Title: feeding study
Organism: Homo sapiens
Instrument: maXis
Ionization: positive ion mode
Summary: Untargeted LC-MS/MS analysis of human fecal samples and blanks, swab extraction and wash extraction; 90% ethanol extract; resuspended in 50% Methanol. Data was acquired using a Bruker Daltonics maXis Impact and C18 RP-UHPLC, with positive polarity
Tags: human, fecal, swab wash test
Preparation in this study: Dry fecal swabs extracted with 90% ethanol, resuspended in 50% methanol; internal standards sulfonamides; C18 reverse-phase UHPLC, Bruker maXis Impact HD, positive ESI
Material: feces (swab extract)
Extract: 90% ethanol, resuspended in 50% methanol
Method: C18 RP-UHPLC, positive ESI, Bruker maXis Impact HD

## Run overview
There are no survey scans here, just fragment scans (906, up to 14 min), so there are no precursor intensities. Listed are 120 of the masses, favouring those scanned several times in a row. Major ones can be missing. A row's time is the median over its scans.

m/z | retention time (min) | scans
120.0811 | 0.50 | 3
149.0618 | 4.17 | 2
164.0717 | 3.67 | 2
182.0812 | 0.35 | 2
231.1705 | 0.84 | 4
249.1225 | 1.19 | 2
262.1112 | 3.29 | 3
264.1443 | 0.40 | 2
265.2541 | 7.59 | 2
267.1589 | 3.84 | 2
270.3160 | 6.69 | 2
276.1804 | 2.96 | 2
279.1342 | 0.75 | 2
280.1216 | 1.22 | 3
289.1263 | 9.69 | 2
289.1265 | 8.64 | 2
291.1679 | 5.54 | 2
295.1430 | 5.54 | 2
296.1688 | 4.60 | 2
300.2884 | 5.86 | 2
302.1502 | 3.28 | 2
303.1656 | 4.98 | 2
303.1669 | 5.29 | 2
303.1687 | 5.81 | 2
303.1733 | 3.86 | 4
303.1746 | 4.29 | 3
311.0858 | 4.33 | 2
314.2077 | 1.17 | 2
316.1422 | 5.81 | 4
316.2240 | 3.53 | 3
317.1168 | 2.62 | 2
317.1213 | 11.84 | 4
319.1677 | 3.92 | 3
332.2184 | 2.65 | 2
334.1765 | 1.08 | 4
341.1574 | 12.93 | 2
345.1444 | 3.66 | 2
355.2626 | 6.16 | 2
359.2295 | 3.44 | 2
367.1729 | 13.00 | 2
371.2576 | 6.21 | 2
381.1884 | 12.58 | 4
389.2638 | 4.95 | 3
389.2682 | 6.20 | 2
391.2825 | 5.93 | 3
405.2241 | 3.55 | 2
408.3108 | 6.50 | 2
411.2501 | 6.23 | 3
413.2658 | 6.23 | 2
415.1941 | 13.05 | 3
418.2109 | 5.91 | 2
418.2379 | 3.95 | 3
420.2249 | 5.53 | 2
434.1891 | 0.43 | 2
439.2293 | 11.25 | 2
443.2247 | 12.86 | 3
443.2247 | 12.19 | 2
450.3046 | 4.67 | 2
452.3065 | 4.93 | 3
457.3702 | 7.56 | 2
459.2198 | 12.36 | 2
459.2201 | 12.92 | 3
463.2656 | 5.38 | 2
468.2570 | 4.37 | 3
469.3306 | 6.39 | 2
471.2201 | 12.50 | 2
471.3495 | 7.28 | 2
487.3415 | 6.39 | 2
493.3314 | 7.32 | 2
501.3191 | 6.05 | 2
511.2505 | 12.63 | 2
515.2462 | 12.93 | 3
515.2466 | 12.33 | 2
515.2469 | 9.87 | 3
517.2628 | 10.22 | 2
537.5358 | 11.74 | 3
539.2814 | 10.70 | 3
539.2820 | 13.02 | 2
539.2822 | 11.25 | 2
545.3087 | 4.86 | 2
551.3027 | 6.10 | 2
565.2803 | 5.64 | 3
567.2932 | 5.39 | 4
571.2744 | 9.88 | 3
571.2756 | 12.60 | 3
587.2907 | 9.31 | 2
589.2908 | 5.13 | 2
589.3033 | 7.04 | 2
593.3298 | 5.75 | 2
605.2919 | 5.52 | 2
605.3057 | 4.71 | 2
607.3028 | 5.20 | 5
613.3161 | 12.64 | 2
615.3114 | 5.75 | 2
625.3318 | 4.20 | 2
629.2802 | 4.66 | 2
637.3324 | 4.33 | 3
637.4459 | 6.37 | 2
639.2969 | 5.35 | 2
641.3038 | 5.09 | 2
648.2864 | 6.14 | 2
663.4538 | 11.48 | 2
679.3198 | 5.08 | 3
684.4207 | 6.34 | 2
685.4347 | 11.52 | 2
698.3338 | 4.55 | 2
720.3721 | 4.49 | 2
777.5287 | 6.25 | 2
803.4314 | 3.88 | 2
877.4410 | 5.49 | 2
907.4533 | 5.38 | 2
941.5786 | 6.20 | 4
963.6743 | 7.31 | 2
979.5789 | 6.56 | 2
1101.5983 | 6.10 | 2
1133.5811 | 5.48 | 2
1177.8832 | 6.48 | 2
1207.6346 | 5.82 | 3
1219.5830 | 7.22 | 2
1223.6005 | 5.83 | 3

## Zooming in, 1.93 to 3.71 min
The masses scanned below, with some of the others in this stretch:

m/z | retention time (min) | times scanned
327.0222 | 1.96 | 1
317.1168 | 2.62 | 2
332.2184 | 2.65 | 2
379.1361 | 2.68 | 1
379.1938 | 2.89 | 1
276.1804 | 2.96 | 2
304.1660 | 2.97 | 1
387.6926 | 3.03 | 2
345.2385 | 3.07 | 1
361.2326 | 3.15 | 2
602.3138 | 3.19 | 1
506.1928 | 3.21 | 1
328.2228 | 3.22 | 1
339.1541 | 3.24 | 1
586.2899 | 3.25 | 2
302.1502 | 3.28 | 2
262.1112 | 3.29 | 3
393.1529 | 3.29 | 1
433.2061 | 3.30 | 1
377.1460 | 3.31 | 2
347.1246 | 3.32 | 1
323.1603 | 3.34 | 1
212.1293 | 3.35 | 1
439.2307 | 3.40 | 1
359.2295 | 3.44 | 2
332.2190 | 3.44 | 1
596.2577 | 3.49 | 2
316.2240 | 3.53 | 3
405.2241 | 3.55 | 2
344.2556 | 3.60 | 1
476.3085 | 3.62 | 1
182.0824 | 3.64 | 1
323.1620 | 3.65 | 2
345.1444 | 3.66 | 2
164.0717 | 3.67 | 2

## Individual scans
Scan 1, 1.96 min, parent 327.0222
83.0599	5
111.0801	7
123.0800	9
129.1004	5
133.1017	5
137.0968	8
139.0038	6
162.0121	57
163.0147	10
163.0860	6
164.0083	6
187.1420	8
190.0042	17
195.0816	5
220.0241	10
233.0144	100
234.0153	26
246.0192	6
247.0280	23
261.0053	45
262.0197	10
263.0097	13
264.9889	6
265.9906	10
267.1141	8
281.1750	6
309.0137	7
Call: Ranked ion formulas (unconfirmed): C11H11N4O4S2+, score 0.33.

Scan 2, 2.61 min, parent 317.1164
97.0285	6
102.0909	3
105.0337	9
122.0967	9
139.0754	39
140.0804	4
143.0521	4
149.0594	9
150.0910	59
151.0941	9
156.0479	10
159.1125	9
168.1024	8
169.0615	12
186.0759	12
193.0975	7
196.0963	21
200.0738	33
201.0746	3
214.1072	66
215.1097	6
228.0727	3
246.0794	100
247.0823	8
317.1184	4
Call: Ranked ion formulas (unconfirmed): C13H21N2O5S+, score 0.10.

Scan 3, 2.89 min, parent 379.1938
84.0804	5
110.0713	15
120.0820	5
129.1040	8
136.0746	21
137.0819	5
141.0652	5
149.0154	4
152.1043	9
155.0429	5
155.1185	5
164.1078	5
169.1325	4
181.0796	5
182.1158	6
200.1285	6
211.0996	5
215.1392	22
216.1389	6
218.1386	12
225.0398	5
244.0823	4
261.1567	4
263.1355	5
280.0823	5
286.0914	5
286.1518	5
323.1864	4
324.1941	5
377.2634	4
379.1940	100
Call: Low-mass fragments fit 129.1040 C6H13N2O+, 84.0804 C5H10N+.

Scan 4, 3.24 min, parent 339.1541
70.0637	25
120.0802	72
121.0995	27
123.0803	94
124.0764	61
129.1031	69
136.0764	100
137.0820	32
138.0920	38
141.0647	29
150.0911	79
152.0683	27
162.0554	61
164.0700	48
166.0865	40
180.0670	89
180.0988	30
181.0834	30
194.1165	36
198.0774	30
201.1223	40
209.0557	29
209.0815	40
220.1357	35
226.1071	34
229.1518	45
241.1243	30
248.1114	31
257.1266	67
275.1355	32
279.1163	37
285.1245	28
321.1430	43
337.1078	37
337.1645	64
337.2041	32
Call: Precursor loses H2O to 321.1430, 3 H2O to 285.1245, CH2O2 + H2O to 275.1355, C8H13NO5 to 136.0764. Ranked ion formulas (unconfirmed): C16H23N2O6+, score 0.62; C14H24N2NaO6+, score 0.13. The first would be C16H22N2O6 as [M+H]+. Under C16H23N2O6+: fragment formulas: 321.1430 C16H21N2O5+, 285.1245 C16H17N2O3+, 248.1114 C10H18NO6+, 226.1071 C11H16NO4+, 220.1357 C13H18NO2+, 209.0815 C11H13O4+, 209.0557 C9H9N2O4+, 201.1223 C9H17N2O3+, 198.0774 C9H12NO4+, 194.1165 C11H16NO2+, 181.0834 C5H13N2O5+, 180.0670 C9H10NO3+, 166.0865 C9H12NO2+, 164.0700 C9H10NO2+, 162.0554 C9H8NO2+, 150.0911 C9H12NO+, 141.0647 C6H9N2O2+, 138.0920 C8H12NO+, 136.0764 C8H10NO+, 129.1031 C6H13N2O+, 124.0764 C7H10NO+, 121.0995 C9H13+, 120.0802 C8H10N+, 70.0637 C4H8N+.

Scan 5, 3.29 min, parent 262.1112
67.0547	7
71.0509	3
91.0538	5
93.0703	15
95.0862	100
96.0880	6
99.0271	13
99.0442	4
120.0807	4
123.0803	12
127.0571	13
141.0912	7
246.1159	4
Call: Ranked ion formulas (unconfirmed): C11H20NO4S+, score 0.61. The first would be C11H19NO4S as [M+H]+. Under C11H20NO4S+: peaks explained: 141.0912 C8H13O2+, 127.0571 C7H11S+, 99.0271 C5H7S+, 95.0862 C7H11+, 93.0703 C7H9+, 91.0538 C7H7+, 67.0547 C5H7+.

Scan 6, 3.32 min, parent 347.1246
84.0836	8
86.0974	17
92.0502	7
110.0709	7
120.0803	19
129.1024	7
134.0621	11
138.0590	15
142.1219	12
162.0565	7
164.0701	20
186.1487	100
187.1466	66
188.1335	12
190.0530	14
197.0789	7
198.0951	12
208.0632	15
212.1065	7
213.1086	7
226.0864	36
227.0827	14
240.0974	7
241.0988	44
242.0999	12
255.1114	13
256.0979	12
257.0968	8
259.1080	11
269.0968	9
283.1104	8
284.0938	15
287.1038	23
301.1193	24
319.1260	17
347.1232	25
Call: Tentative composition C15H20N2NaO6+. Another ion of the same compound would help confirm this. (p = 0.54).
Assigned peaks:
- 86.0974 C5H12N+
- 92.0502 C6H6N+
- 129.1024 C6H13N2O+
- 134.0621 C8H8NO+
- 142.1219 C8H16NO+
- 162.0565 C9H8NO2+
- 198.0951 C6H16NO6+
- 227.0827 C13H11N2O2+
- 241.0988 C14H13N2O2+
- 256.0979 C15H14NO3+
- 269.0968 C11H18NaO6+
- 301.1193 C14H18N2NaO4+
- 319.1260 C14H20N2NaO5+
- 347.1232 C15H20N2NaO6+ (precursor)

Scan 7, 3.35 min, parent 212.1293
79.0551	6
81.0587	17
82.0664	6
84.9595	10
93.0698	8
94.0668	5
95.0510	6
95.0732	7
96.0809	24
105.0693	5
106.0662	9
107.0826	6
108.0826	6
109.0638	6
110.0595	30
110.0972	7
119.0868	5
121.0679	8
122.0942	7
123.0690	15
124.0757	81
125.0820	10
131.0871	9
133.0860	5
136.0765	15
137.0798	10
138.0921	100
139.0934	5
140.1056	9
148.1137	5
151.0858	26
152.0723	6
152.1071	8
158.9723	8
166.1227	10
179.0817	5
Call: C11H18NO3+; most likely C11H17NO3 as [M+H]+. No structure assigned. (p = 0.85).
Assigned peaks:
- 79.0551 C6H7+
- 82.0664 C5H8N+
- 93.0698 C7H9+
- 94.0668 C6H8N+
- 95.0510 C6H7O+
- 96.0809 C6H10N+
- 105.0693 C8H9+
- 106.0662 C7H8N+
- 108.0826 C7H10N+
- 109.0638 C7H9O+
- 110.0595 C6H8NO+
- 110.0972 C7H12N+
- 119.0868 C9H11+
- 124.0757 C7H10NO+
- 131.0871 C10H11+
- 136.0765 C8H10NO+
- 138.0921 C8H12NO+
- 140.1056 C8H14NO+
- 148.1137 C10H14N+
- 152.0723 C8H10NO2+
- 152.1071 C9H14NO+
- 166.1227 C10H16NO+

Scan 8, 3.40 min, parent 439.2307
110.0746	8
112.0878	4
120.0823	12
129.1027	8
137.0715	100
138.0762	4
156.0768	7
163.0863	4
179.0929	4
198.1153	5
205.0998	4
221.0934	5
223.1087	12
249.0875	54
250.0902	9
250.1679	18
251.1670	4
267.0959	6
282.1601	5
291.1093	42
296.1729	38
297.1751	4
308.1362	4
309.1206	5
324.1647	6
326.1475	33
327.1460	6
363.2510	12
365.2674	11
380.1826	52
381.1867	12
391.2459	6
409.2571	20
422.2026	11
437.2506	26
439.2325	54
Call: Precursor loses NH3 to 422.2026.

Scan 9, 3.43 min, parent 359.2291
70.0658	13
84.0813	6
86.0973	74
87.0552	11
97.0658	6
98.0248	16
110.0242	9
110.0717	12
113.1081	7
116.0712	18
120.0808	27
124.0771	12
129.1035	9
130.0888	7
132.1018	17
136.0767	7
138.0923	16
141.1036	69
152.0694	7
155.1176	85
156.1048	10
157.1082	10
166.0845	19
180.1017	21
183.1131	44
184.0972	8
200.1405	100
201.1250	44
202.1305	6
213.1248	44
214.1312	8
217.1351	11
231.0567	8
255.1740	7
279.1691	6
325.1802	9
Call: Tentatively Asn-Ile-Leu, CCC(C)C(NC(=O)C(N)CC(N)=O)C(=O)NC(CC(C)C)C(=O)O or a related isomer (C16H30N4O5, [M+H]+). (p = 0.52). Class: Polypeptides.
Assigned peaks:
- 70.0658 C4H8N+
- 84.0813 C5H10N+
- 86.0973 C5H12N+
- 87.0552 C3H7N2O+
- 97.0658 C6H9O+
- 98.0248 C4H4NO2+
- 110.0242 C5H4NO2+
- 110.0717 C5H8N3+
- 113.1081 C6H13N2+
- 116.0712 C5H10NO2+
- 120.0808 C8H10N+
- 124.0771 C7H10NO+
- 129.1035 C6H13N2O+
- 132.1018 C6H14NO2+
- 136.0767 C8H10NO+
- 138.0923 C8H12NO+
- 141.1036 C7H13N2O+
- 155.1176 C8H15N2O+
- 157.1082 C6H13N4O+
- 180.1017 C10H14NO2+
- 183.1131 C9H15N2O2+
- 184.0972 C9H14NO3+
- 200.1405 C9H18N3O2+
- 201.1250 C9H17N2O3+
- 213.1248 C10H17N2O3+
- 217.1351 C13H17N2O+

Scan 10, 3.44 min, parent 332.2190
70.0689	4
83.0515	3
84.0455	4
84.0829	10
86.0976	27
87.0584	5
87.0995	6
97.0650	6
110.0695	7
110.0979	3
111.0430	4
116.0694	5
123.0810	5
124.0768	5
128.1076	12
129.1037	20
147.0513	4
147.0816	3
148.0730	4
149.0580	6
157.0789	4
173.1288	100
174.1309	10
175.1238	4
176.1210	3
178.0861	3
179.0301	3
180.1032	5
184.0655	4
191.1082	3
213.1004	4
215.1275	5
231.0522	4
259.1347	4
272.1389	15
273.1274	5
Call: C15H30N3O5+; most likely C15H29N3O5 as [M+H]+. No structure assigned. This scan alone may not settle the call. (p = 0.73).
Assigned peaks:
- 84.0455 C4H6NO+
- 86.0976 C5H12N+
- 97.0650 C6H9O+
- 110.0695 C5H8N3+
- 116.0694 C5H10NO2+
- 124.0768 C7H10NO+
- 128.1076 C7H14NO+
- 129.1037 C6H13N2O+
- 173.1288 C8H17N2O2+
- 175.1238 C11H15N2+
- 180.1032 C10H14NO2+
- 215.1275 C11H19O4+
Chance of each structure for C15H29N3O5 [M+H]+:
- Ser-Ile-Ile, CCC(C)C(NC(=O)C(NC(=O)C(N)CO)C(C)CC)C(=O)O: 0.17
- Ser-Leu-Leu, CC(C)CC(NC(=O)C(CC(C)C)NC(=O)C(N)CO)C(=O)O: 0.06
- Ser-Ile-Leu, CCC(C)C(NC(=O)C(N)CO)C(=O)NC(CC(C)C)C(=O)O: 0.06
- Thr-Val-Leu, CC(C)CC(NC(=O)C(NC(=O)C(N)C(C)O)C(C)C)C(=O)O: 0.05
- Thr-Val-Ile, CCC(C)C(NC(=O)C(NC(=O)C(N)C(C)O)C(C)C)C(=O)O: 0.05
- something else: 0.61

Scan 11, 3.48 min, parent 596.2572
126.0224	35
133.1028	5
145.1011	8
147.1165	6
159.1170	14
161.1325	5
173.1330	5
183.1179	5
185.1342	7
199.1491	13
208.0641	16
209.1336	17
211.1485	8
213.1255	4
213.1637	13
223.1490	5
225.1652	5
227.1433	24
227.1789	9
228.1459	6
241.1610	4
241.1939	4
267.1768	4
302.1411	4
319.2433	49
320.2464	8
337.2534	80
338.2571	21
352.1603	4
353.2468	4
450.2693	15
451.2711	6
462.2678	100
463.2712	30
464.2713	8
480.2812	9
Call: Tentatively 3-Sulfocholyltaurine, CC(CCC(=O)NCCS(=O)(=O)O)C1CCC2C3C(O)CC4CC(OS(=O)(=O)O)CCC4(C)C3CC(O)C12C or a related isomer (C26H45NO10S2, [M+H]+). (p = 0.52). Class: Steroids and steroid derivatives.
Assigned peaks:
- 126.0224 C2H8NO3S+
- 133.1028 C10H13+
- 145.1011 C11H13+
- 147.1165 C11H15+
- 159.1170 C12H15+
- 161.1325 C12H17+
- 173.1330 C13H17+
- 183.1179 C14H15+
- 199.1491 C15H19+
- 208.0641 C7H14NO4S+
- 209.1336 C16H17+
- 211.1485 C16H19+
- 213.1255 C15H17O+
- 213.1637 C16H21+
- 223.1490 C17H19+
- 227.1433 C16H19O+
- 227.1789 C17H23+
- 241.1939 C18H25+
- 353.2468 C24H33O2+
Chance of each structure for C26H45NO10S2 [M+H]+:
- 3-Sulfocholyltaurine, CC(CCC(=O)NCCS(=O)(=O)O)C1CCC2C3C(O)CC4CC(OS(=O)(=O)O)CCC4(C)C3CC(O)C12C: 0.40
- CC(CCC(=O)NCCS(=O)(=O)O)C1CCC2C3C(OS(=O)(=O)O)CC4CC(O)CCC4(C)C3CC(O)C12C: 0.13
- CC(CCC(=O)NCCS(=O)(=O)O)C1CCC2C3C(OS(=O)(=O)O)C(O)C4CC(O)CCC4(C)C3CCC12C: 0.06
- something else: 0.41

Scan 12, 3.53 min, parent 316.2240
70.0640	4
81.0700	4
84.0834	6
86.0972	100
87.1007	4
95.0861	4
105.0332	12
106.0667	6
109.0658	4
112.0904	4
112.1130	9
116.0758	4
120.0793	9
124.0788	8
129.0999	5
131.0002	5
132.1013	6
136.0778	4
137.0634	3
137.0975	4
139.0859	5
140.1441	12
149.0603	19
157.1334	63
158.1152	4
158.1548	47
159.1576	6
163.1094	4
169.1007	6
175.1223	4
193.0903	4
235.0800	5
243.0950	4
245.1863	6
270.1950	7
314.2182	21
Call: Tentative composition C15H30N3O4+. This scan alone may not settle the call. (p = 0.67).
Assigned peaks:
- 86.0972 C5H12N+
- 95.0861 C7H11+
- 105.0332 C7H5O+
- 106.0667 C7H8N+
- 109.0658 C7H9O+
- 112.1130 C7H14N+
- 120.0793 C8H10N+
- 132.1013 C6H14NO2+
- 139.0859 C7H11N2O+
- 140.1441 C9H18N+
- 149.0603 C9H9O2+
- 157.1334 C8H17N2O+
- 158.1548 C9H20NO+
- 169.1007 C13H13+
- 245.1863 C12H25N2O3+

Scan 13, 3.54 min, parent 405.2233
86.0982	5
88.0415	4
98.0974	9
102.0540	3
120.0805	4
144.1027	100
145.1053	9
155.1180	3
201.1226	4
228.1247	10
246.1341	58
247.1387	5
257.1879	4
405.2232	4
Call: C18H33N2O8+; most likely C18H32N2O8 as [M+H]+. No structure assigned. (p = 0.79). Class: Carboxylic acids and derivatives.
Assigned peaks:
- 86.0982 C5H12N+
- 98.0974 C6H12N+
- 144.1027 C7H14NO2+
- 201.1226 C9H17N2O3+
- 228.1247 C11H18NO4+
- 246.1341 C11H20NO5+
- 405.2232 C18H33N2O8+ (precursor)

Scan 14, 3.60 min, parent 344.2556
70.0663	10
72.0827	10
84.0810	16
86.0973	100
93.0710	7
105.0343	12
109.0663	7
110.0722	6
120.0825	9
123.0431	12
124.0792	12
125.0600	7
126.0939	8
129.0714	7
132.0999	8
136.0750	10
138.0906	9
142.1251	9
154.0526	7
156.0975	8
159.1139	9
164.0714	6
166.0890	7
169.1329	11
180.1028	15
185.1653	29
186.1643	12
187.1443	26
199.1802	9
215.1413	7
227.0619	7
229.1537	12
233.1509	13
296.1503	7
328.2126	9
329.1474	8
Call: C17H34N3O4+; most likely C17H33N3O4 as [M+H]+. No structure assigned. This scan alone may not settle the call. (p = 0.90).
Assigned peaks:
- 70.0663 C4H8N+
- 72.0827 C4H10N+
- 84.0810 C5H10N+
- 86.0973 C5H12N+
- 93.0710 C7H9+
- 105.0343 C7H5O+
- 109.0663 C7H9O+
- 110.0722 C5H8N3+
- 120.0825 C8H10N+
- 123.0431 C7H7O2+
- 125.0600 C7H9O2+
- 129.0714 C10H9+
- 136.0750 C8H10NO+
- 138.0906 C8H12NO+
- 159.1139 C7H15N2O2+
- 164.0714 C9H10NO2+
- 169.1329 C9H17N2O+
- 180.1028 C10H14NO2+
- 185.1653 C10H21N2O+
- 187.1443 C9H19N2O2+
- 199.1802 C11H23N2O+
- 229.1537 C11H21N2O3+
- 233.1509 C10H21N2O4+

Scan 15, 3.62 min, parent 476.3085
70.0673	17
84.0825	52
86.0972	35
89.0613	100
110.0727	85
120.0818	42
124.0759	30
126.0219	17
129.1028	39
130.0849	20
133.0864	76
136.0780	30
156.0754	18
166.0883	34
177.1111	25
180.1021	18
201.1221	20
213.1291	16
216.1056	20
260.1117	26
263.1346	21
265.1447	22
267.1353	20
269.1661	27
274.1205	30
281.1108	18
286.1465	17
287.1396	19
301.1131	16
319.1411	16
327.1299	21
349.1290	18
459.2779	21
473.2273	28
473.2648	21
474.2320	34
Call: Tentative composition C20H46NO11+. (p = 0.59).
Assigned peaks:
- 89.0613 C4H9O2+
- 133.0864 C6H13O3+
- 166.0883 C9H12NO2+
- 177.1111 C8H17O4+
- 180.1021 C10H14NO2+
- 213.1291 C15H17O+
- 260.1117 C11H18NO6+
- 459.2779 C20H43O11+

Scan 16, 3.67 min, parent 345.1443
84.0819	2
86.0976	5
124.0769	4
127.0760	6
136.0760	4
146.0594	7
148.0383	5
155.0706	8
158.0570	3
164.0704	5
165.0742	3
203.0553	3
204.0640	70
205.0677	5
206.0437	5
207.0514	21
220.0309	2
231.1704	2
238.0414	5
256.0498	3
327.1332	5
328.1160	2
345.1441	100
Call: Tentative composition C16H22N2NaO5+. Another ion of the same compound would help confirm this. (p = 0.82).
Assigned peaks:
- 86.0976 C5H12N+
- 124.0769 C7H10NO+
- 127.0760 C7H11O2+
- 136.0760 C8H10NO+
- 155.0706 C8H11O3+
- 158.0570 C8H9NNaO+
- 164.0704 C9H10NO2+
- 327.1332 C16H20N2NaO4+
- 345.1441 C16H22N2NaO5+ (precursor)

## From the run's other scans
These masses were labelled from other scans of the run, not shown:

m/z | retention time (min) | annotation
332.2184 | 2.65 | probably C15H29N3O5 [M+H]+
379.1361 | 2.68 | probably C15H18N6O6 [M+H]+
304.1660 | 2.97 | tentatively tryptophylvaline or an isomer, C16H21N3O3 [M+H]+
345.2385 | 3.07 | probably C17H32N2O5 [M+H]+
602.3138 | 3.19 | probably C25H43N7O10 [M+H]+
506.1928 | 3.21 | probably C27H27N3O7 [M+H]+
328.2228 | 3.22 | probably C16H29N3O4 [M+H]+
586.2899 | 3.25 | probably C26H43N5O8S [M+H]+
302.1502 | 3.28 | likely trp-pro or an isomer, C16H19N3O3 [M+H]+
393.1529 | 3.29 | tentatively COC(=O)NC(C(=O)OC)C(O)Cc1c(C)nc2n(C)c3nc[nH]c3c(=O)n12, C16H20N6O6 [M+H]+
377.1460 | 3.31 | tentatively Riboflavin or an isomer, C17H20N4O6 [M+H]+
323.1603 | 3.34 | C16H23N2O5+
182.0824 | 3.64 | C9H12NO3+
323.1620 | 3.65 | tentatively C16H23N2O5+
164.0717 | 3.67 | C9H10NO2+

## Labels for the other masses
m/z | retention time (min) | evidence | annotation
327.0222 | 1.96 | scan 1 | unassigned
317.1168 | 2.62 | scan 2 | unassigned
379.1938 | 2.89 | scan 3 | unassigned
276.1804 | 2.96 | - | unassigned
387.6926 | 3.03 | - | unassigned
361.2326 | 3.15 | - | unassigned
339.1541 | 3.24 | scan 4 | unassigned
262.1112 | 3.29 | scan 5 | unassigned
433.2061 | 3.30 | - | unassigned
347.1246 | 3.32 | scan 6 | tentatively C15H20N2NaO6+
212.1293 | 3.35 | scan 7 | probably C11H17NO3 [M+H]+
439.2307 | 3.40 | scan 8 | unassigned
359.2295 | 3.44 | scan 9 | tentatively Asn-Ile-Leu or an isomer, C16H30N4O5 [M+H]+
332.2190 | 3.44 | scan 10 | probably C15H29N3O5 [M+H]+
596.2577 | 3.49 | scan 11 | tentatively 3-Sulfocholyltaurine or an isomer, C26H45NO10S2 [M+H]+
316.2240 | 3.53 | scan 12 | tentatively C15H30N3O4+
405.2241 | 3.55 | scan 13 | probably C18H32N2O8 [M+H]+
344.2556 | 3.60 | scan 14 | probably C17H33N3O4 [M+H]+
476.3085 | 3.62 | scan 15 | tentatively C20H46NO11+
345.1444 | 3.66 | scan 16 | tentatively C16H22N2NaO5+